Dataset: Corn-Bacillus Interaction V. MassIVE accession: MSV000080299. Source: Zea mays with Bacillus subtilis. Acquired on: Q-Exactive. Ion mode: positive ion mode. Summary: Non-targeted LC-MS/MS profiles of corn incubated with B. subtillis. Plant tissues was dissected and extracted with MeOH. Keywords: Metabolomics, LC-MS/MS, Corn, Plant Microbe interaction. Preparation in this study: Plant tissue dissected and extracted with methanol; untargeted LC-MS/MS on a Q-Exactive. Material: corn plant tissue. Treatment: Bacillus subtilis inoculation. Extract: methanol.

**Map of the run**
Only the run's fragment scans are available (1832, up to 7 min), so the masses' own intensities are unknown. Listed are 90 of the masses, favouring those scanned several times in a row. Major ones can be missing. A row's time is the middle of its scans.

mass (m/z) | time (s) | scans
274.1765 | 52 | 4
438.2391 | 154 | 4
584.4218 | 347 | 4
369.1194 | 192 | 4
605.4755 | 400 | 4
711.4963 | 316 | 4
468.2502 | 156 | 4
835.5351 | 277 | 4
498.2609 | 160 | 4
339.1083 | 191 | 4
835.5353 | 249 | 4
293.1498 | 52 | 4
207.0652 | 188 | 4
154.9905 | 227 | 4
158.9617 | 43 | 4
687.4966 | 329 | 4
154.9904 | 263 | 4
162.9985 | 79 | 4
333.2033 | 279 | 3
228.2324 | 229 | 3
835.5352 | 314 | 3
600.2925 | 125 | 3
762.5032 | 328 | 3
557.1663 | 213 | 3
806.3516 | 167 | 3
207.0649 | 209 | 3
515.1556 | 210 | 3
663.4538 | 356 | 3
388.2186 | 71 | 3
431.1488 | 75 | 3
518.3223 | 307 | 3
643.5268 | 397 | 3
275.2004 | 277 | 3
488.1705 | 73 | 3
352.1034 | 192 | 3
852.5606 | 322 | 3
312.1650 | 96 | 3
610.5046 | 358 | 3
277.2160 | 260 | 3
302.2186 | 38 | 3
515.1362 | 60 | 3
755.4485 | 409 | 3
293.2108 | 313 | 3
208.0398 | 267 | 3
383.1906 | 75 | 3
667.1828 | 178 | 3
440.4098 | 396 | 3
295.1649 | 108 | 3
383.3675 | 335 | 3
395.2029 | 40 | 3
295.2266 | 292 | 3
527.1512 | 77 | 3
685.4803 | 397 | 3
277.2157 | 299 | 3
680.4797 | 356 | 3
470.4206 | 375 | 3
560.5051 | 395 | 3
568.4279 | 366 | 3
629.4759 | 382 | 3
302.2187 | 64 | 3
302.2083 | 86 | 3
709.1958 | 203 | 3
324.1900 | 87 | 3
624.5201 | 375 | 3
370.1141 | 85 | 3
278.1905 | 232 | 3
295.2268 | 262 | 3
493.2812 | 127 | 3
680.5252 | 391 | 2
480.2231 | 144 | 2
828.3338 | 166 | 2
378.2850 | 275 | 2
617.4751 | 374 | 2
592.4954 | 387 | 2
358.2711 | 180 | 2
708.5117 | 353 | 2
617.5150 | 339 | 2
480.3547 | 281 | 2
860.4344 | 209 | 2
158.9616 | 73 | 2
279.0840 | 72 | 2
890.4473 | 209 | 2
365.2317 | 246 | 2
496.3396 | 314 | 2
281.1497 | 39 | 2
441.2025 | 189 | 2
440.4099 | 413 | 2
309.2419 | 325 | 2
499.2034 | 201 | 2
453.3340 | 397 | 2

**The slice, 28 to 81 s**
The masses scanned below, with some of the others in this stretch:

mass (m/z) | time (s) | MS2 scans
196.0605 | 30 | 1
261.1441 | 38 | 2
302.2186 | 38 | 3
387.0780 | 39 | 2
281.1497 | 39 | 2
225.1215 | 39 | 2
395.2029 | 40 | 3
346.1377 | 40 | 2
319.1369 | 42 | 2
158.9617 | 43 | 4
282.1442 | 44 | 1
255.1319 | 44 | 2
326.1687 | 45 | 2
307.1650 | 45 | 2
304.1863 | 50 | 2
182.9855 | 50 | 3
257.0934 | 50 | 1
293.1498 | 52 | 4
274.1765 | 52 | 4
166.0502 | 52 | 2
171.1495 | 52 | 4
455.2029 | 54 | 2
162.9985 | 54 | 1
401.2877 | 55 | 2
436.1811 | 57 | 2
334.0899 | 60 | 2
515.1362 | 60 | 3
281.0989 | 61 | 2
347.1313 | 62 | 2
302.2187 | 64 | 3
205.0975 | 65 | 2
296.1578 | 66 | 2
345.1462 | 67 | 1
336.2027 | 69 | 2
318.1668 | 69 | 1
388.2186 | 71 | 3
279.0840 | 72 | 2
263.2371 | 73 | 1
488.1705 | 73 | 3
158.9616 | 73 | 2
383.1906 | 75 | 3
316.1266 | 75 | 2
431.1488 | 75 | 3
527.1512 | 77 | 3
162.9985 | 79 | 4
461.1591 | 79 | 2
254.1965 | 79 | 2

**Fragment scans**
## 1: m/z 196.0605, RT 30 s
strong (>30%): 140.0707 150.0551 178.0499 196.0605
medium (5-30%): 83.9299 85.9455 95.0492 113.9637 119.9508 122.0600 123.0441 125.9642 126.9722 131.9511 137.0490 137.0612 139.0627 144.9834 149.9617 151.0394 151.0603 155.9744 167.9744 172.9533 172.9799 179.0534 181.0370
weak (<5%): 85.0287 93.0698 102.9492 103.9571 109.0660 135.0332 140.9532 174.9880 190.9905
[M+H]+ of C9H9NO4; a weak lead is 2-Hydroxy-7-methoxy-2H-1,4-benzoxazin-3(4H)-one, COc1ccc2c(c1)OC(O)C(=O)N2 or something close to it. Confidence 0.50.
Fragment ions: m/z 85.0287 C4H5O2+; m/z 93.0698 C7H9+; m/z 95.0492 C6H7O+; m/z 122.0600 C7H8NO+ (loss of C2H2O3); m/z 123.0441 C7H7O2+ (loss of C2H3NO2); m/z 140.0707 C7H10NO2+ (loss of C2O2); m/z 150.0551 C8H8NO2+ (loss of CH2O2); m/z 151.0394 C8H7O3+ (loss of CH3NO); m/z 178.0499 C9H8NO3+ (loss of H2O); m/z 181.0370 C8H7NO4+•; m/z 196.0605 C9H10NO4+ precursor
Possible structures for C9H9NO4 [M+H]+ (probability): 2-Hydroxy-7-methoxy-2H-1,4-benzoxazin-3(4H)-one, COc1ccc2c(c1)OC(O)C(=O)N2: 0.35; something else: 0.65

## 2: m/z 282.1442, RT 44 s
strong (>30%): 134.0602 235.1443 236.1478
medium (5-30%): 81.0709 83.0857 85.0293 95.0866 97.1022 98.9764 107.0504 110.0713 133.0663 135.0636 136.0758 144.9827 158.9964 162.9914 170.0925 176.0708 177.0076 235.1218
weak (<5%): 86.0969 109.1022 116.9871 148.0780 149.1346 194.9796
Low-mass fragments fit 97.1022 C7H13+, 95.0866 C7H11+, 85.0293 C4H5O2+, 83.0857 C6H11+, 81.0709 C6H9+. Formula: undetermined. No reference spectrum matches.

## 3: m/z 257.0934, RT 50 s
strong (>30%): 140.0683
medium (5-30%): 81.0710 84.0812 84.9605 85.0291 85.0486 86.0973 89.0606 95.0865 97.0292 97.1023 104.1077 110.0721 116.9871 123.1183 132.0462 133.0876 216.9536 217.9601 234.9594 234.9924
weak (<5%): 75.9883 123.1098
Low-mass fragments fit 104.1077 C5H14NO+, 97.1023 C7H13+, 97.0292 C5H5O2+, 95.0865 C7H11+, 89.0606 C4H9O2+, 85.0291 C4H5O2+, 81.0710 C6H9+. Formula: undetermined. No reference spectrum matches.

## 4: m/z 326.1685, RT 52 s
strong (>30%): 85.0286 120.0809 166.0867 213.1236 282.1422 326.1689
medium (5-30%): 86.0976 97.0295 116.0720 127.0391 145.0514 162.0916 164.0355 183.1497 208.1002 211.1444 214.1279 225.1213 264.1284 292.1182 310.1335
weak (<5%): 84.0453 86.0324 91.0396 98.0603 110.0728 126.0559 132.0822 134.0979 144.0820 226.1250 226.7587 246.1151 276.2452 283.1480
Best ion formula, uncertain: C13H25N3NaO5+. Confidence 0.59.
Fragment ions: m/z 85.0286 C4H5O2+; m/z 86.0976 C5H12N+; m/z 97.0295 C5H5O2+; m/z 120.0809 C8H10N+; m/z 127.0391 C6H7O3+; m/z 144.0820 C10H10N+; m/z 145.0514 C9H7NO+•; m/z 162.0916 C10H12NO+; m/z 164.0355 C8H6NO3+; m/z 166.0867 C9H12NO2+; m/z 183.1497 C10H19N2O+; m/z 211.1444 C11H19N2O2+; m/z 213.1236 C10H17N2O3+; m/z 225.1213 C9H18N2NaO3+; m/z 282.1422 C11H21N3NaO4+ (loss of C2H4O); m/z 326.1689 C13H25N3NaO5+ precursor

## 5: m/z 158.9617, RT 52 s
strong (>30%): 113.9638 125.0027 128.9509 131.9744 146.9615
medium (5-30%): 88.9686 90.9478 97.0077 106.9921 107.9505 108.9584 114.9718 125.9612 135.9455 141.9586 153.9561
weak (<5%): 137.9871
Reads as salt cluster ion. Confidence 0.80.

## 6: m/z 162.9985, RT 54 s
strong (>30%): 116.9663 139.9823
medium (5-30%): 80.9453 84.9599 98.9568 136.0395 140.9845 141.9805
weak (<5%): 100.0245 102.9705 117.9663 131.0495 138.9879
Reads as inorganic or metal-containing ion. Confidence 0.80.

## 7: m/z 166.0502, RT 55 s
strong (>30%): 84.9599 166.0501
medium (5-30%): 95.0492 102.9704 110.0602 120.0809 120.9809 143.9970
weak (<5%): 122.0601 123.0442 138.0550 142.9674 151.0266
Reads as calcium adduct ion (CaC2H12N3O3+). Confidence 0.59.

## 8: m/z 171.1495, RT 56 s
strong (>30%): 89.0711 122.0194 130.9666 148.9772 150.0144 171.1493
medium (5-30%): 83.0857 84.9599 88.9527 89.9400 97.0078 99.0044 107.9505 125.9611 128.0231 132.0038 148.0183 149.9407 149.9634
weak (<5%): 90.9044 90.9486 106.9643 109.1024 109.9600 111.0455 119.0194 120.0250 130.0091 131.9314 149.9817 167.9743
Best ion formula, uncertain: C9H19N2O+. A better scan would help confirm this. Some main peaks are unassigned, so the spectrum may be mixed.

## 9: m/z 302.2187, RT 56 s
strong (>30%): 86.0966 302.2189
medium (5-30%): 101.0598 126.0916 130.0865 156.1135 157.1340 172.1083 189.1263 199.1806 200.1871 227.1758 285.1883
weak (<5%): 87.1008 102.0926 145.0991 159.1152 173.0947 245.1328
Low-mass fragments fit 86.0966 C5H12N+. Possible markers: 86.0966 (leucine or isoleucine immonium). Formula: undetermined. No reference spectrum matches.

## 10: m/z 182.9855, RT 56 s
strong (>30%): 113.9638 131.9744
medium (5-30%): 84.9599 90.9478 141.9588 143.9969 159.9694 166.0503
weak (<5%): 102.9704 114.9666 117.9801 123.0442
Reads as inorganic or metal-containing ion. Confidence 0.80.

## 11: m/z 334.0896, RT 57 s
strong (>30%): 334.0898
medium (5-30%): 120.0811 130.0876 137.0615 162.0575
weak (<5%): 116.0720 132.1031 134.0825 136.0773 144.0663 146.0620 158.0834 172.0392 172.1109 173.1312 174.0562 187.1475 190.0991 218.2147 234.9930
Low-mass fragments fit 144.0663 C6H10NO3+, 132.1031 C6H14NO2+, 120.0811 C8H10N+. Possible markers: 120.0811 (phenylalanine immonium). Formula: undetermined. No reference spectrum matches.

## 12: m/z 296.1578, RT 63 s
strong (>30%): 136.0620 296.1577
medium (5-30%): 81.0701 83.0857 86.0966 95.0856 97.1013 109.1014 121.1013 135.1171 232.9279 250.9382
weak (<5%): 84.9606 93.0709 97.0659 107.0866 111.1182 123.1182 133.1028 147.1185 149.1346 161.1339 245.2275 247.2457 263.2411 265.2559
C12H23N3NaO4+; most likely C12H23N3O4 as [M+Na]+. No structure assigned. Confidence 0.90. Class: Carboxylic acids and derivatives. Another ion of the same compound would help confirm this.
Fragment ions: m/z 81.0701 C6H9+; m/z 83.0857 C6H11+; m/z 86.0966 C5H12N+; m/z 93.0709 C7H9+; m/z 95.0856 C7H11+; m/z 97.0659 C6H9O+; m/z 97.1013 C7H13+; m/z 107.0866 C8H11+; m/z 109.1014 C8H13+; m/z 121.1013 C9H13+; m/z 135.1171 C10H15+; m/z 296.1577 C12H23N3NaO4+ precursor

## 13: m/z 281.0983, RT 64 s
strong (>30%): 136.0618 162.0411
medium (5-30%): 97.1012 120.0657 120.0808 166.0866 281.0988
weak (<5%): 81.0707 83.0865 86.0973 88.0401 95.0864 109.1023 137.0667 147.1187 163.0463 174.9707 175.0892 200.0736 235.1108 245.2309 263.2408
C10H13N6O4+; most likely C10H12N6O4 as [M+H]+. No structure assigned. Confidence 0.97.
Fragment ions: m/z 81.0707 C6H9+; m/z 83.0865 C6H11+; m/z 88.0401 C3H6NO2+; m/z 120.0657 C4H10NO3+; m/z 136.0618 C5H6N5+; m/z 162.0411 C6H4N5O+; m/z 281.0988 C10H13N6O4+ precursor
Possible structures for C10H12N6O4 [M+H]+ (probability): 3-hydroxy-2-(7H-purin-6-ylcarbamoylamino)butanoic acid, CC(O)C(NC(=O)Nc1ncnc2nc[nH]c12)C(=O)O: 0.47; something else: 0.53

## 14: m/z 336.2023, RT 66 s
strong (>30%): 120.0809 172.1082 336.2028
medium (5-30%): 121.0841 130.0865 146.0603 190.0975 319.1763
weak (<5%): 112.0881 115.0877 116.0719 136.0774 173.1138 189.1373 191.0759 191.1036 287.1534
C16H26N5O3+; most likely C16H25N5O3 as [M+H]+. No structure assigned. Confidence 0.99.
Fragment ions: m/z 115.0877 C5H11N2O+; m/z 120.0809 C8H10N+; m/z 130.0865 C6H12NO2+; m/z 146.0603 C9H8NO+; m/z 172.1082 C7H14N3O2+; m/z 190.0975 C10H12N3O+; m/z 319.1763 C16H23N4O3+ (loss of NH3); m/z 336.2028 C16H26N5O3+ precursor
Possible structures for C16H25N5O3 [M+H]+ (probability): COC(=O)C(CCCNC(=N)N)NC(=O)C(N)Cc1ccccc1 (in silico): 0.09; N=C(N)NCCCCC(NC(=O)C(N)Cc1ccccc1)C(=O)O (in silico): 0.04; something else: 0.87

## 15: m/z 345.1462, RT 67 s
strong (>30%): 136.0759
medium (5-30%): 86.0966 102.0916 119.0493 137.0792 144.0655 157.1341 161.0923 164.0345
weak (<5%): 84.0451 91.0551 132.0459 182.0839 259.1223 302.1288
Formula C18H20N2O5, ion [M+H]+. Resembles Tyr-Tyr (NC(Cc1ccc(O)cc1)C(=O)NC(Cc1ccc(O)cc1)C(=O)O) but not peak for peak; possibly an isomer.
Fragment ions: m/z 84.0451 C4H6NO+; m/z 86.0966 C5H12N+; m/z 91.0551 C7H7+; m/z 102.0916 C5H12NO+; m/z 119.0493 C8H7O+; m/z 136.0759 C8H10NO+

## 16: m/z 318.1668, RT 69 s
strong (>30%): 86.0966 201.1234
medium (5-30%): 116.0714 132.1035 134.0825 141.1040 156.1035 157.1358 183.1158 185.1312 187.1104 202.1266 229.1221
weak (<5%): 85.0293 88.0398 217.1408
C13H24N3O6+; most likely C13H23N3O6 as [M+H]+. No structure assigned. Confidence 0.95.
Fragment ions: m/z 86.0966 C5H12N+; m/z 88.0398 C3H6NO2+; m/z 116.0714 C5H10NO2+; m/z 201.1234 C9H17N2O3+; m/z 229.1221 C13H15N3O+•
Possible structures for C13H23N3O6 [M+H]+ (probability): Asp-Leu-Ala, CC(C)CC(NC(=O)C(N)CC(=O)O)C(=O)NC(C)C(=O)O: 0.12; Asp-Ile-Ala, CCC(C)C(NC(=O)C(N)CC(=O)O)C(=O)NC(C)C(=O)O: 0.07; something else: 0.81

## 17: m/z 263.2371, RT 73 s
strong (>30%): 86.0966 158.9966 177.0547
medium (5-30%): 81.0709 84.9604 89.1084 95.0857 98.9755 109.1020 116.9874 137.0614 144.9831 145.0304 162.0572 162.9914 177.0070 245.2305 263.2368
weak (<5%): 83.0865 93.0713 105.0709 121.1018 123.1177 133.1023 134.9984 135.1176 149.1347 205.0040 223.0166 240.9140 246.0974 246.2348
Low-mass fragments fit 109.1020 C8H13+, 95.0857 C7H11+, 81.0709 C6H9+. Formula: undetermined. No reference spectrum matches.

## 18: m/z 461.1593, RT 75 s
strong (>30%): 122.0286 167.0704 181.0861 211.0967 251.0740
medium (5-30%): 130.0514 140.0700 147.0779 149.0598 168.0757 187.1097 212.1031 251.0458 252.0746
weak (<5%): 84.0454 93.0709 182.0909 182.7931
The ion is C19H29N2O9S+. Confidence 0.99.
Fragment ions: m/z 84.0454 C4H6NO+; m/z 140.0700 C7H10NO2+; m/z 149.0598 C9H9O2+; m/z 167.0704 C9H11O3+; m/z 181.0861 C10H13O3+; m/z 211.0967 C11H15O4+; m/z 212.1031 C11H16O4+•; m/z 251.0740 C13H15O3S+

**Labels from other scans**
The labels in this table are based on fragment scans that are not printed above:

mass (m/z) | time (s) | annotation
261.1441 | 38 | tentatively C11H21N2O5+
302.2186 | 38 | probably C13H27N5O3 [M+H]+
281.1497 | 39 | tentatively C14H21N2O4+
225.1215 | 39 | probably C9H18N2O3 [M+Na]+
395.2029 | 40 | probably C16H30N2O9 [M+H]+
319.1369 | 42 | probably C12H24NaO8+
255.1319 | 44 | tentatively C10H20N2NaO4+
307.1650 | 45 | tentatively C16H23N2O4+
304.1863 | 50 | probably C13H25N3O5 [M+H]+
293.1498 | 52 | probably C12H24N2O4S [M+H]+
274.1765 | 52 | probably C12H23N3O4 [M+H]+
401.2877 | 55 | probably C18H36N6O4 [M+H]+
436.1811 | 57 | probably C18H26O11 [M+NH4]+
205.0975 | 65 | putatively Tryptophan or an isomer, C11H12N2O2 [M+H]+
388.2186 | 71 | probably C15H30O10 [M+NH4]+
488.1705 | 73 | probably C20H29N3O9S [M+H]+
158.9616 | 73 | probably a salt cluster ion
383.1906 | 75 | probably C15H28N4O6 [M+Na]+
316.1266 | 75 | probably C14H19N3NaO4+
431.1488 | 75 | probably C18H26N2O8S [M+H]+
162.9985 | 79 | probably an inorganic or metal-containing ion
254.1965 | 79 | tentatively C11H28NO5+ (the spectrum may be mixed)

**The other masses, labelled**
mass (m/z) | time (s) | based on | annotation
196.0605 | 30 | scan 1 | tentatively 2-Hydroxy-7-methoxy-2H-1,4-benzoxazin-3(4H)-one or an isomer, C9H9NO4 [M+H]+
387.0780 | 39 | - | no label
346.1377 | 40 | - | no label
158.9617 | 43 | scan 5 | probably a salt cluster ion
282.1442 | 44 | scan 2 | no label
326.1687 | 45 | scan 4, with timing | probably [M+Na]+ of the molecule that gives 304.1863 (C13H25N3O5)
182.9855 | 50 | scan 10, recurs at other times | probably an inorganic or metal-containing ion (perhaps background, or a peak's tail)
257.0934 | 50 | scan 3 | no label
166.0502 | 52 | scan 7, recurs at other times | probably a calcium adduct ion (perhaps background, or a peak's tail)
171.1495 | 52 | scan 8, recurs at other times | tentatively C9H19N2O+ (the spectrum may be mixed) (perhaps background, or a peak's tail)
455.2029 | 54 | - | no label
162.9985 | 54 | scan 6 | probably an inorganic or metal-containing ion
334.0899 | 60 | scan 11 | no label
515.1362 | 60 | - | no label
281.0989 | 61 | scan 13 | probably C10H12N6O4 [M+H]+
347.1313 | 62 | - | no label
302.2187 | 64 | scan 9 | no label
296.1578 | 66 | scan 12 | probably C12H23N3O4 [M+Na]+
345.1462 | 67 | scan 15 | tentatively Tyr-Tyr or an isomer, C18H20N2O5 [M+H]+
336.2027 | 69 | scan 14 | probably C16H25N5O3 [M+H]+
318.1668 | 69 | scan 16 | probably C13H23N3O6 [M+H]+
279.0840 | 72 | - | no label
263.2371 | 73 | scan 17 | no label
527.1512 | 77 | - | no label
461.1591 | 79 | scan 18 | C19H29N2O9S+

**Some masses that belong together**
- At 50 s, 2 masses probably come from one molecule, C13H25N3O5: 304.1863 [M+H]+ and 326.1687 [M+Na]+.